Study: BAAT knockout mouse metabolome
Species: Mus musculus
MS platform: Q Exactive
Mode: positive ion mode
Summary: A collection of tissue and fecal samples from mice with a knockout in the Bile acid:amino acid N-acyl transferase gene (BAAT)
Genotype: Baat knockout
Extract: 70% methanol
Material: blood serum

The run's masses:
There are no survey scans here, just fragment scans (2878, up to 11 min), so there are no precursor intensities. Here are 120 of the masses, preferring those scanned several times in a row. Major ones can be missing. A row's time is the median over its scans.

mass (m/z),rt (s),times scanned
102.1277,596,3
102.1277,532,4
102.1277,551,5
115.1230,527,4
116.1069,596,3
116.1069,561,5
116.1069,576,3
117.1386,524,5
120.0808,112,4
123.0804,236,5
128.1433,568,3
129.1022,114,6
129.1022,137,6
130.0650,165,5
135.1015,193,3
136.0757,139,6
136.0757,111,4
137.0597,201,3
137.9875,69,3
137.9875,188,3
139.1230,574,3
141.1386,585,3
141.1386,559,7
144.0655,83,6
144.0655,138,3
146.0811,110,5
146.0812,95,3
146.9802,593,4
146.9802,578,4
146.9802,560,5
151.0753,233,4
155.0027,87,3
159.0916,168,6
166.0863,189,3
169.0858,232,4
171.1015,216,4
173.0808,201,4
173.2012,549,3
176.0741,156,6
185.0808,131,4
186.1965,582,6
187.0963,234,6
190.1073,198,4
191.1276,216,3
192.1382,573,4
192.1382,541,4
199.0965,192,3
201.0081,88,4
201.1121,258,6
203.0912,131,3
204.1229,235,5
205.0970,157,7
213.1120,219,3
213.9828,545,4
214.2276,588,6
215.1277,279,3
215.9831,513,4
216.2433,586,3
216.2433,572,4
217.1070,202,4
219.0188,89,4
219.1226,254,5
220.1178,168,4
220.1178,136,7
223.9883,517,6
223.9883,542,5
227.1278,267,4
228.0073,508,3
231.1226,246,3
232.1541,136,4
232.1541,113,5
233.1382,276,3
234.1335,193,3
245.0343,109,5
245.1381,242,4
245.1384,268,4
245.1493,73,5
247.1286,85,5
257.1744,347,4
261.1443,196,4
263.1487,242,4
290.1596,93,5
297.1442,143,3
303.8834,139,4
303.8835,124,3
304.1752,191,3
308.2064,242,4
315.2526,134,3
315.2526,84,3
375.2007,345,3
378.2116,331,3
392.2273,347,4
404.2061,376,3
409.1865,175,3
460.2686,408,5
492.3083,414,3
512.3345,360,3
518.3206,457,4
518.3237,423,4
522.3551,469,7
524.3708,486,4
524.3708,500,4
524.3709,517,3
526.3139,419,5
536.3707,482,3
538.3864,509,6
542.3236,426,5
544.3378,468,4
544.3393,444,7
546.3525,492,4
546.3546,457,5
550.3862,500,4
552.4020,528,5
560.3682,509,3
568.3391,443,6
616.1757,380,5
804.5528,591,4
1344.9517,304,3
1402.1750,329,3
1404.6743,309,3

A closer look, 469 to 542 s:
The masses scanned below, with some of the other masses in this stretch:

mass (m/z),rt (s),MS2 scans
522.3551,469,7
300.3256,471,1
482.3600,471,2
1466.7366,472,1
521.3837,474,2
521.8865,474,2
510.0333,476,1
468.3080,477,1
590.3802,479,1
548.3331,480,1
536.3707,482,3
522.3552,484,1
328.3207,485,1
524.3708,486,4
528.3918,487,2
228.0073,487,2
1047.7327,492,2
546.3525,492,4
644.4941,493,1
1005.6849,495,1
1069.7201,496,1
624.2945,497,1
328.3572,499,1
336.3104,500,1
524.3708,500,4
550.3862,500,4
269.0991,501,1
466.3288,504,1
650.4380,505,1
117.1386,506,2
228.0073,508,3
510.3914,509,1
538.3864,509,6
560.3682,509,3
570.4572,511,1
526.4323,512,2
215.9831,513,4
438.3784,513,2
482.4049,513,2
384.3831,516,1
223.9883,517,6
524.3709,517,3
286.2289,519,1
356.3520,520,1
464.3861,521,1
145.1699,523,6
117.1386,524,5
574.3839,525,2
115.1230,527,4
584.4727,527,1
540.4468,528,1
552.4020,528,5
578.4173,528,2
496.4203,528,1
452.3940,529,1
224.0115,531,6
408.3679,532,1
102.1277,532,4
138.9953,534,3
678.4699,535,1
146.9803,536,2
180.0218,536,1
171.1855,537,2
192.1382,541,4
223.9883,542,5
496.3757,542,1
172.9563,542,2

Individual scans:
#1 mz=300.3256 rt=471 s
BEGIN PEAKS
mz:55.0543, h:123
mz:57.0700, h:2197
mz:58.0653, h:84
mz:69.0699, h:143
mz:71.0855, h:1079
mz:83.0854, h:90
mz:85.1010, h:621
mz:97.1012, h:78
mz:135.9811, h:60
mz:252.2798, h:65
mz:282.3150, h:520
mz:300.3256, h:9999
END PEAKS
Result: Likely formula C19H41NO ([M+H]+, ion C19H42NO+).
Possible structures for C19H41NO [M+H]+ (probability):
- N-nonadecylhydroxylamine, CCCCCCCCCCCCCCCCCCCNO, p=0.16
- other, p=0.84
Fragment ions:
- 300.3256 = C19H42NO+ precursor
- 282.3150 = C19H40N+ loss of H2O
- 85.1010 = C6H13+
- 83.0854 = C6H11+
- 71.0855 = C5H11+
- 69.0699 = C5H9+
- 57.0700 = C4H9+
- 55.0543 = C4H7+

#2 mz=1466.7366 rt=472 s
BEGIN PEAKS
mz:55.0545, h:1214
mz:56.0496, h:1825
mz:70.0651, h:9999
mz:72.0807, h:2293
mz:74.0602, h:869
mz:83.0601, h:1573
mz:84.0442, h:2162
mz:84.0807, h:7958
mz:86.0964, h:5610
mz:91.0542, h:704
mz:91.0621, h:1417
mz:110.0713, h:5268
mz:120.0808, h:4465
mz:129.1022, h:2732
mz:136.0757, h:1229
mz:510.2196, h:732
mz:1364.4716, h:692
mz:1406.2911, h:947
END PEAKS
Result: By mass alone: 136.0757 C8H10NO+, 129.1022 C6H13N2O+, 120.0808 C8H10N+, 110.0713 C5H8N3+, 91.0542 C7H7+, 86.0964 C5H12N+, 84.0807 C5H10N+, 84.0442 C4H6NO+, 83.0601 C4H7N2+, 74.0602 C3H8NO+, 72.0807 C4H10N+, 70.0651 C4H8N+, 56.0496 C3H6N+, 55.0545 C4H7+. Commonly read as 120.0808 (phenylalanine immonium), 110.0713 (histidine immonium), 86.0964 (leucine or isoleucine immonium), though other structures fit.

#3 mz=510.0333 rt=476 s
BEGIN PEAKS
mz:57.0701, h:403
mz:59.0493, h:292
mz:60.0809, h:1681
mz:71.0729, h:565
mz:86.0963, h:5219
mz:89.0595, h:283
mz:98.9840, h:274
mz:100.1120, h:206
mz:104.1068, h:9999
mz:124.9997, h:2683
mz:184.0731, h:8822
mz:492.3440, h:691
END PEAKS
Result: Ranked ion formulas (unconfirmed): C14H17NNaO18+ 0.51. Top candidate: [M+Na]+ of C14H17NO18. Assuming C14H17NNaO18+: peaks explained: 86.0963 C5H12N+, 60.0809 C3H10N+, 57.0701 C4H9+.

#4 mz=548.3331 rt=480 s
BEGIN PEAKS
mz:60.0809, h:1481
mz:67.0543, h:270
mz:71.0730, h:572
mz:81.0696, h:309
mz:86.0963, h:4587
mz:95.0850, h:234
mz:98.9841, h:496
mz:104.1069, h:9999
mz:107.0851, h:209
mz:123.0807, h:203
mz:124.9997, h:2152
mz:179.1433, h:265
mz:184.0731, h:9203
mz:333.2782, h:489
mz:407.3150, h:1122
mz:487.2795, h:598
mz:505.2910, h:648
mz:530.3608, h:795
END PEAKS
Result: Ion formula C27H51NO8P+; adduct and structure open.
Fragment ions:
- 505.2910 = C25H46O8P+ loss of C2H5N
- 407.3150 = C25H43O4+
- 333.2782 = C22H37O2+
- 184.0731 = C5H15NO4P+
- 124.9997 = C2H6O4P+
- 104.1069 = C5H14NO+
- 98.9841 = H4O4P+
- 86.0963 = C5H12N+
- 60.0809 = C3H10N+

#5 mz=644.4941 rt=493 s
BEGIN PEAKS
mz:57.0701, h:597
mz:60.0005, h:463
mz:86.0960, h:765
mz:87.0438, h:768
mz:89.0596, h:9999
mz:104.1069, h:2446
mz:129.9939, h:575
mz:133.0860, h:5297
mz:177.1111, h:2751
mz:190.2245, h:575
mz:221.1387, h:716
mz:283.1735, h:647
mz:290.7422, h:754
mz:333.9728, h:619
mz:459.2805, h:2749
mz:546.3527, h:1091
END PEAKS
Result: Ion formula C32H70NO11+; adduct and structure open. Class: Organooxygen compounds.
Fragment ions:
- 459.2805 = C20H43O11+
- 221.1387 = C10H21O5+
- 177.1111 = C8H17O4+
- 133.0860 = C6H13O3+
- 89.0596 = C4H9O2+
- 87.0438 = C4H7O2+
- 57.0701 = C4H9+

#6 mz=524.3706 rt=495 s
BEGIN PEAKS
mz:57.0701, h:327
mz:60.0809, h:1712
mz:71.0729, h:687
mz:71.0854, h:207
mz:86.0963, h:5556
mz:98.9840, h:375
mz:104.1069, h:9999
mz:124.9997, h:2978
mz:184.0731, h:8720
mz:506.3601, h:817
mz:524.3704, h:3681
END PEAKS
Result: LPC 18:0, C26H54NO7P, [M+H]+; lysophosphatidylcholine by its class-specific fragments. Branching and the place of the chain on the backbone are not determined.
Fragment ions:
- 524.3704 = C26H55NO7P+ precursor
- 506.3601 = C26H53NO6P+ loss of H2O
- 184.0731 = C5H15NO4P+
- 124.9997 = C2H6O4P+
- 104.1069 = C5H14NO+
- 86.0963 = C5H12N+
- 60.0809 = C3H10N+

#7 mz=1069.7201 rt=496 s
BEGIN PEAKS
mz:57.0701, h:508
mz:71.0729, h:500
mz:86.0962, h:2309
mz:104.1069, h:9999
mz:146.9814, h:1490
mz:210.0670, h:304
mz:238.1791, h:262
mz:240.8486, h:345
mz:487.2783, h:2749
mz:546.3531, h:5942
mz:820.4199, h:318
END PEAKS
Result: Elutes with scan 6, and the two masses fit one molecule, C26H54NO7P, as [M+H]+ there and [2M+Na]+ here. That would make the ion C52H108N2NaO14P2+.
Fragment ions:
- 146.9814 = C2H5NaO4P+
- 104.1069 = C5H14NO+
- 86.0962 = C5H12N+
- 57.0701 = C4H9+

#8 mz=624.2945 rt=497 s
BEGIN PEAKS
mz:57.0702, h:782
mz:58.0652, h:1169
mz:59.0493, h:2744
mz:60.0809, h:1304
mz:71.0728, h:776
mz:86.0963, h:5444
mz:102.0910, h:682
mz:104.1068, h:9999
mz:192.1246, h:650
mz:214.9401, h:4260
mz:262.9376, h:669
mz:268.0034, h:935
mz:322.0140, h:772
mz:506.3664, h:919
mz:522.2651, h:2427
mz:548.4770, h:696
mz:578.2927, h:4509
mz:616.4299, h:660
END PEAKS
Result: By mass alone: 104.1068 C5H14NO+, 102.0910 C5H12NO+, 86.0963 C5H12N+, 60.0809 C3H10N+, 59.0493 C3H7O+, 58.0652 C3H8N+, 57.0702 C4H9+. Commonly read as 104.1068 (choline), 86.0963 (leucine or isoleucine immonium), though other structures fit.

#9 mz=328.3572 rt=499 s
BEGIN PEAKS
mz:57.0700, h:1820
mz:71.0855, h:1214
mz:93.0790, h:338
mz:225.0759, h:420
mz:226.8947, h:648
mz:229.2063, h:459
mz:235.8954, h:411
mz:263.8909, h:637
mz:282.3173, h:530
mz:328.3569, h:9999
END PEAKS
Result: Best ion formula, uncertain: C21H46NO+. This scan alone may not settle the call.

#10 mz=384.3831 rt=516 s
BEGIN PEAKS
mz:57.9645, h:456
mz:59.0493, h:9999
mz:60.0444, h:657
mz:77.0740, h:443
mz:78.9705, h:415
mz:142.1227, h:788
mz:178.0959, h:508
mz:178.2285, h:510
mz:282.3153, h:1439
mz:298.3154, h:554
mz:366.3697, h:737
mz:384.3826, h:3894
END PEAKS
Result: [M+H]+ of C24H49NO2; a weak lead is CCCCCCCCCCCCCCCCCCNCCCCCC(=O)O or something close to it.
Possible structures for C24H49NO2 [M+H]+ (probability):
- CCCCCCCCCCCCCCCCCCNCCCCCC(=O)O, p=0.10
- other, p=0.90
Fragment ions:
- 384.3826 = C24H50NO2+ precursor
- 282.3153 = C19H40N+
- 142.1227 = C8H16NO+
- 60.0444 = C2H6NO+
- 59.0493 = C3H7O+

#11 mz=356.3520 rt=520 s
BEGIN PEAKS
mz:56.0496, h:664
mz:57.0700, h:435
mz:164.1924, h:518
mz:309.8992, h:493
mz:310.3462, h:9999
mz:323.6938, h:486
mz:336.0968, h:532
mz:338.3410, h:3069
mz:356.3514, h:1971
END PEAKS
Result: Likely formula C22H45NO2 ([M+H]+, ion C22H46NO2+). Class: Carboxylic acids and derivatives.
Possible structures for C22H45NO2 [M+H]+ (probability):
- 2-(hexylamino)hexadecanoic acid, CCCCCCCCCCCCCCC(NCCCCCC)C(=O)O, p=0.39
- 2-(undecylamino)undecanoic acid, CCCCCCCCCCCNC(CCCCCCCCC)C(=O)O, p=0.16
- 2-(octadecylamino)butanoic acid, CCCCCCCCCCCCCCCCCCNC(CC)C(=O)O, p=0.12
- other, p=0.33
Fragment ions:
- 356.3514 = C22H46NO2+ precursor
- 338.3410 = C22H44NO+ loss of H2O
- 310.3462 = C21H44N+ loss of CH2O2
- 57.0700 = C4H9+
- 56.0496 = C3H6N+

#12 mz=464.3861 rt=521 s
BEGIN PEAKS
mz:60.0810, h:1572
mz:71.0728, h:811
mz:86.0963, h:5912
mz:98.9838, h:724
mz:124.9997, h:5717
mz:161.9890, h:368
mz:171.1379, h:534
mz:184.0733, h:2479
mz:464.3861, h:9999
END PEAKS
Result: Ion formula C25H55NO4P+; adduct and structure open.
Fragment ions:
- 464.3861 = C25H55NO4P+ precursor
- 184.0733 = C5H15NO4P+
- 124.9997 = C2H6O4P+
- 98.9838 = H4O4P+
- 86.0963 = C5H12N+
- 60.0810 = C3H10N+

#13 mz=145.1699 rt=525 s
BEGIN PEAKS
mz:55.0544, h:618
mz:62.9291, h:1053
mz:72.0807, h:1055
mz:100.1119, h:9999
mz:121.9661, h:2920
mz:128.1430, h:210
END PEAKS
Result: Best ion formula, uncertain: C8H21N2+.
Possible structures for C8H20N2 [M+H]+ (probability):
- 1-N,1-N,3-N,3-N-tetramethylbutane-1,3-diamine, CC(CCN(C)C)N(C)C, p=0.10
- N',N'-dimethylhexane-1,6-diamine, CN(C)CCCCCCN, p=0.07
- N,N'-diethylbutane-1,4-diamine, CCNCCCCNCC, p=0.04
- other, p=0.79
Fragment ions:
- 100.1119 = C6H14N+ loss of C2H7N
- 72.0807 = C4H10N+ loss of C4H11N
- 55.0544 = C4H7+

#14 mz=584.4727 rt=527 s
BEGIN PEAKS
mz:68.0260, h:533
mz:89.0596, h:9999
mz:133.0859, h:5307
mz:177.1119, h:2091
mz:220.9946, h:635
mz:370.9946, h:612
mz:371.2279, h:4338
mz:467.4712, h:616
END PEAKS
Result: [M+NH4]+ of C30H62O9; a weak lead is CCCCCCCCCCCCCCOCCOCCOCCOCCOCCOCCOCCOCCO or something close to it.
Fragment ions:
- 371.2279 = C16H35O9+
- 177.1119 = C8H17O4+
- 133.0859 = C6H13O3+
- 89.0596 = C4H9O2+

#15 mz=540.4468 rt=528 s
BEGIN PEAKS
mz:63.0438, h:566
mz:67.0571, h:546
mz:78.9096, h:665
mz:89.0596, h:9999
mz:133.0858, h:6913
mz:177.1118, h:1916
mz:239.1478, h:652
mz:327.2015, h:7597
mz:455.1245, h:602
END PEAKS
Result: [M+NH4]+ of C28H58O8; a weak lead is CCCCCCCCCCCCCCOCCOCCOCCOCCOCCOCCOCCO or something close to it. Class: Organooxygen compounds.
Fragment ions:
- 327.2015 = C14H31O8+
- 239.1478 = C10H23O6+
- 63.0438 = C2H7O2+

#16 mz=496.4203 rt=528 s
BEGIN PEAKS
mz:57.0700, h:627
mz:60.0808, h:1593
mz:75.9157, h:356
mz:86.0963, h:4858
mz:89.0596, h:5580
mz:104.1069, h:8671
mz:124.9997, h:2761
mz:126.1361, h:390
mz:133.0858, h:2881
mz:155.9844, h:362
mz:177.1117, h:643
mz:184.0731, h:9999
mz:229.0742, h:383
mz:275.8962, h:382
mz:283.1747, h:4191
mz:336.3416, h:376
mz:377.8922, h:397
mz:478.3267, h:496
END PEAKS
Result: By mass alone: 133.0858 C6H13O3+, 104.1069 C5H14NO+, 89.0596 C4H9O2+, 86.0963 C5H12N+, 60.0808 C3H10N+, 57.0700 C4H9+. Commonly read as 133.0858 (polyethylene glycol unit), 104.1069 (choline), 89.0596 (polyethylene glycol unit), though other structures fit.

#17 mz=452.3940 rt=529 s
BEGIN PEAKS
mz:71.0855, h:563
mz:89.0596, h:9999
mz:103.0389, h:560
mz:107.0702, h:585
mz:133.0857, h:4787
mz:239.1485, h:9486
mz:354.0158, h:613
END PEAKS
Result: [M+NH4]+ of C24H50O6; probably CCCCCCCCCCCCCCOCCOCCOCCOCCOCCO or a near isomer. Class: Organooxygen compounds.
Fragment ions:
- 239.1485 = C10H23O6+
- 107.0702 = C4H11O3+
- 103.0389 = C4H7O3+
- 71.0855 = C5H11+

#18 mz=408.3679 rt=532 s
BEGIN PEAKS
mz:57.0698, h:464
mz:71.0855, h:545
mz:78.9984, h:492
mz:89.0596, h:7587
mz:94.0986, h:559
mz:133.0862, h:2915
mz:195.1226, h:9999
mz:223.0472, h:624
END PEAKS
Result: Likely formula C22H46O5 ([M+NH4]+, ion C22H50NO5+).
Possible structures for C22H46O5 [M+NH4]+ (probability):
- 2-[2-[2-(2-tetradecoxyethoxy)ethoxy]ethoxy]ethanol, CCCCCCCCCCCCCCOCCOCCOCCOCCO, p=0.30
- CCCCCCCCCCCCC(C)OCCOCCOCCOCCO (in silico), p=0.03
- other, p=0.67
Fragment ions:
- 195.1226 = C8H19O5+
- 71.0855 = C5H11+
- 57.0698 = C4H9+

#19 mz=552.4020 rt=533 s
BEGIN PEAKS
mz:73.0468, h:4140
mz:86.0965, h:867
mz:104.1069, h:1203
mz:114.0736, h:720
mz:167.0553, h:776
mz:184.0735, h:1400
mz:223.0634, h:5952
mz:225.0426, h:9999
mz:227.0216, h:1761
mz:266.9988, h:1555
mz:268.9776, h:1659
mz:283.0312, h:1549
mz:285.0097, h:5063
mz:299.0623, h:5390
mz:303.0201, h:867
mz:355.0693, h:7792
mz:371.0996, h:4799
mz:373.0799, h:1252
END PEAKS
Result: Best ion formula, uncertain: C28H59NO7P+.

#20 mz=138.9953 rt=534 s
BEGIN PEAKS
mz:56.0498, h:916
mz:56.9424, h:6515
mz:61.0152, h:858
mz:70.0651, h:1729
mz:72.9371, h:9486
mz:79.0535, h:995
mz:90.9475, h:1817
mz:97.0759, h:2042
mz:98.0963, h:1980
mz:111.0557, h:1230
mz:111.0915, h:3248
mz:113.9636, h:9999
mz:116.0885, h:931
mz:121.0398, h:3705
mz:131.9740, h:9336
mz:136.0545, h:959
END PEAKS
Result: Probably not a sample metabolite as such: iron adduct ion, FeC4H7N2+.

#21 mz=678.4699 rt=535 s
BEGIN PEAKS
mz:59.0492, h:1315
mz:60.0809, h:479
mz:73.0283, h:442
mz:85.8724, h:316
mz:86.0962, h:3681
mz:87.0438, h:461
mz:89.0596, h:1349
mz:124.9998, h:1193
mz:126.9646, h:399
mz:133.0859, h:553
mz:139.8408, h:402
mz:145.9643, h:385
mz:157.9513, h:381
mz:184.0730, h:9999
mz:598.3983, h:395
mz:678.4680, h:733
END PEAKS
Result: Tentatively the lipid PC 27:1;O (C35H69NO9P, [M]+).
Fragment ions:
- 678.4680 = C35H69NO9P+ precursor
- 184.0730 = C5H15NO4P+
- 124.9998 = C2H6O4P+
- 87.0438 = C4H7O2+
- 86.0962 = C5H12N+
- 73.0283 = C3H5O2+
- 60.0809 = C3H10N+
- 59.0492 = C3H7O+

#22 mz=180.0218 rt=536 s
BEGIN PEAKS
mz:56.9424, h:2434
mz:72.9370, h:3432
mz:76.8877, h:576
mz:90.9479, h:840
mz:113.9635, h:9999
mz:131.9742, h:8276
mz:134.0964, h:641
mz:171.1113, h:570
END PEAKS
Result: Likely inorganic or metal-containing ion.

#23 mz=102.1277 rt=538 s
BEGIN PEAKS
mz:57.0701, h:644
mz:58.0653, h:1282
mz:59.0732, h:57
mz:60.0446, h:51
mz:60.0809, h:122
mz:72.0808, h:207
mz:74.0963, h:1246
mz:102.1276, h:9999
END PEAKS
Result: [M+H]+ of C6H15N, probably Triethylamine, CCN(CC)CC.
Possible structures for C6H15N [M+H]+ (probability):
- Triethylamine, CCN(CC)CC, p=0.77
- other, p=0.23
Fragment ions:
- 102.1276 = C6H16N+ precursor
- 74.0963 = C4H12N+ loss of C2H4
- 72.0808 = C4H10N+ loss of C2H6
- 60.0809 = C3H10N+ loss of C3H6
- 58.0653 = C3H8N+ loss of C3H8
- 57.0701 = C4H9+ loss of C2H7N

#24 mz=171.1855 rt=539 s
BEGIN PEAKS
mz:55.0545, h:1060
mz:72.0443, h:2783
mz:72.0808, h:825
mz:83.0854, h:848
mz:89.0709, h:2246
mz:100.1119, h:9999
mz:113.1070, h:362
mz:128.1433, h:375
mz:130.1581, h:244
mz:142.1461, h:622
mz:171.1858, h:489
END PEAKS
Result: Likely formula C10H22N2 ([M+H]+, ion C10H23N2+).
Fragment ions:
- 171.1858 = C10H23N2+ precursor
- 100.1119 = C6H14N+ loss of C4H9N
- 83.0854 = C6H11+ loss of C4H12N2
- 72.0808 = C4H10N+ loss of C6H13N
- 55.0545 = C4H7+

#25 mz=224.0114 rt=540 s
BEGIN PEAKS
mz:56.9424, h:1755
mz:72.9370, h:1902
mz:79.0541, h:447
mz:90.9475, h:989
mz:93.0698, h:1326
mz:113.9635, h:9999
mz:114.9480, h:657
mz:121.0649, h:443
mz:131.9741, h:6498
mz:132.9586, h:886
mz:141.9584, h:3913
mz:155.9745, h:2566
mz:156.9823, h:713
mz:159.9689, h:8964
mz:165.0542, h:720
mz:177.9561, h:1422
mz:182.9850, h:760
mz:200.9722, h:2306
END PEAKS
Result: Likely inorganic or metal-containing ion.

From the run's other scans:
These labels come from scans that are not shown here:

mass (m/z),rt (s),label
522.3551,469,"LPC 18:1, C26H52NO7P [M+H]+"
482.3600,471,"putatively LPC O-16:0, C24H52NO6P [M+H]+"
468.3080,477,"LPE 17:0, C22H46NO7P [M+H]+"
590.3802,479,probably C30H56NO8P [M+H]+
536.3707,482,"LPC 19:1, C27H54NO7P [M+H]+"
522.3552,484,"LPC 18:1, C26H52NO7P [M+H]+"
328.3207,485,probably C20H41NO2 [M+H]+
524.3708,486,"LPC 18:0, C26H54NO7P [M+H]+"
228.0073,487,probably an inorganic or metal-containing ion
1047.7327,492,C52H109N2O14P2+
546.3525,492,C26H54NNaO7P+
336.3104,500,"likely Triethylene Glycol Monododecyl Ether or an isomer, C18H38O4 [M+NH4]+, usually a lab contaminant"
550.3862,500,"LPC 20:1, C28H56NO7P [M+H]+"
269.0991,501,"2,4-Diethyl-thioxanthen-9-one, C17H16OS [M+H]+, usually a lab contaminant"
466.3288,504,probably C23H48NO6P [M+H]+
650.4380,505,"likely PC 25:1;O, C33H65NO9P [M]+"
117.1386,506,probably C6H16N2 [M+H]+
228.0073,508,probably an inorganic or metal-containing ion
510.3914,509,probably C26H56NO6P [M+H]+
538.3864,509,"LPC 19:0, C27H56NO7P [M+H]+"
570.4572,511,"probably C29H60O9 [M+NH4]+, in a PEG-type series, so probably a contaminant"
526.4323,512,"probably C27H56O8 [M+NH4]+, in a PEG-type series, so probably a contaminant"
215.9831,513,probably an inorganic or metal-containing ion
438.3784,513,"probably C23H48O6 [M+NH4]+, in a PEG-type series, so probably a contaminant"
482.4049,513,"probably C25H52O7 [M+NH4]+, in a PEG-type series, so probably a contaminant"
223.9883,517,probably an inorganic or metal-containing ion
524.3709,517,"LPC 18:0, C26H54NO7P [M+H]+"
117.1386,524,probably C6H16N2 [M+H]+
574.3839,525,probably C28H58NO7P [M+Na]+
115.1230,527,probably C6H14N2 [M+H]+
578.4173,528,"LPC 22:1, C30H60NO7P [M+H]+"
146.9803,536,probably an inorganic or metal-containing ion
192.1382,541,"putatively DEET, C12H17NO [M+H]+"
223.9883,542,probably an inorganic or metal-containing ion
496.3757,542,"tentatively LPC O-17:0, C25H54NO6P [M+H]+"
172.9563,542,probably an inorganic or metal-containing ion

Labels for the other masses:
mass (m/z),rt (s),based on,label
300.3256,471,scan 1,probably C19H41NO [M+H]+
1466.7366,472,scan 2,unlabelled
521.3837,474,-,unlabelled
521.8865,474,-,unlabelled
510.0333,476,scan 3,unlabelled
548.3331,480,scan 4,C27H51NO8P+
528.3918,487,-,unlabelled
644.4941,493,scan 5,C32H70NO11+
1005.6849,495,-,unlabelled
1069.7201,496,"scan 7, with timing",probably [2M+Na]+ of the molecule that gives 524.3708 (LPC 18:0)
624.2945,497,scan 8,unlabelled
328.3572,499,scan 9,tentatively C21H46NO+
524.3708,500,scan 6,"LPC 18:0, C26H54NO7P [M+H]+"
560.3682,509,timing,probably [M+Na]+ of the molecule that gives 538.3864 (LPC 19:0)
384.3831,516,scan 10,"tentatively CCCCCCCCCCCCCCCCCCNCCCCCC(=O)O or an isomer, C24H49NO2 [M+H]+"
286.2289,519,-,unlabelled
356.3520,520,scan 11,probably C22H45NO2 [M+H]+
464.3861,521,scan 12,C25H55NO4P+
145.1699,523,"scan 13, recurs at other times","tentatively C8H21N2+ (perhaps background, or a peak's tail)"
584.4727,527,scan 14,"tentatively CCCCCCCCCCCCCCOCCOCCOCCOCCOCCOCCOCCOCCO or an isomer, C30H62O9 [M+NH4]+, usually a lab contaminant"
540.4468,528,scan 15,"tentatively CCCCCCCCCCCCCCOCCOCCOCCOCCOCCOCCOCCO or an isomer, C28H58O8 [M+NH4]+, usually a lab contaminant"
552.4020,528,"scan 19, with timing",probably [M+H]+ of the molecule that gives 574.3839 (C28H58NO7P)
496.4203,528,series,"likely an ethoxylated polymer, one of a series 44.026 Da apart in neutral mass"
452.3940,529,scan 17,"likely CCCCCCCCCCCCCCOCCOCCOCCOCCOCCO or an isomer, C24H50O6 [M+NH4]+, usually a lab contaminant"
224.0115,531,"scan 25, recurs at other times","probably an inorganic or metal-containing ion (perhaps background, or a peak's tail)"
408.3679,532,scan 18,"probably C22H46O5 [M+NH4]+, in a PEG-type series, so probably a contaminant"
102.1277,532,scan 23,"likely Triethylamine, C6H15N [M+H]+, usually a lab contaminant"
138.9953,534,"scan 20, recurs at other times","probably an iron adduct ion (perhaps background, or a peak's tail)"
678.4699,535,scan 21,"tentatively PC 27:1;O, C35H69NO9P [M]+"
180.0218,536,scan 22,probably an inorganic or metal-containing ion
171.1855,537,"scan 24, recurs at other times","probably C10H22N2 [M+H]+ (perhaps background, or a peak's tail)"

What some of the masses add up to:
- At 500 s, 2 masses probably come from one molecule, LPC 18:0 (C26H54NO7P): 524.3708 [M+H]+ and 1069.7201 [2M+Na]+.
- At 509 s, 2 masses probably come from one molecule, LPC 19:0 (C27H56NO7P): 538.3864 [M+H]+ and 560.3682 [M+Na]+.
- At 525 s, 2 masses probably come from one molecule, C28H58NO7P: 574.3839 [M+Na]+ and 552.4020 [M+H]+.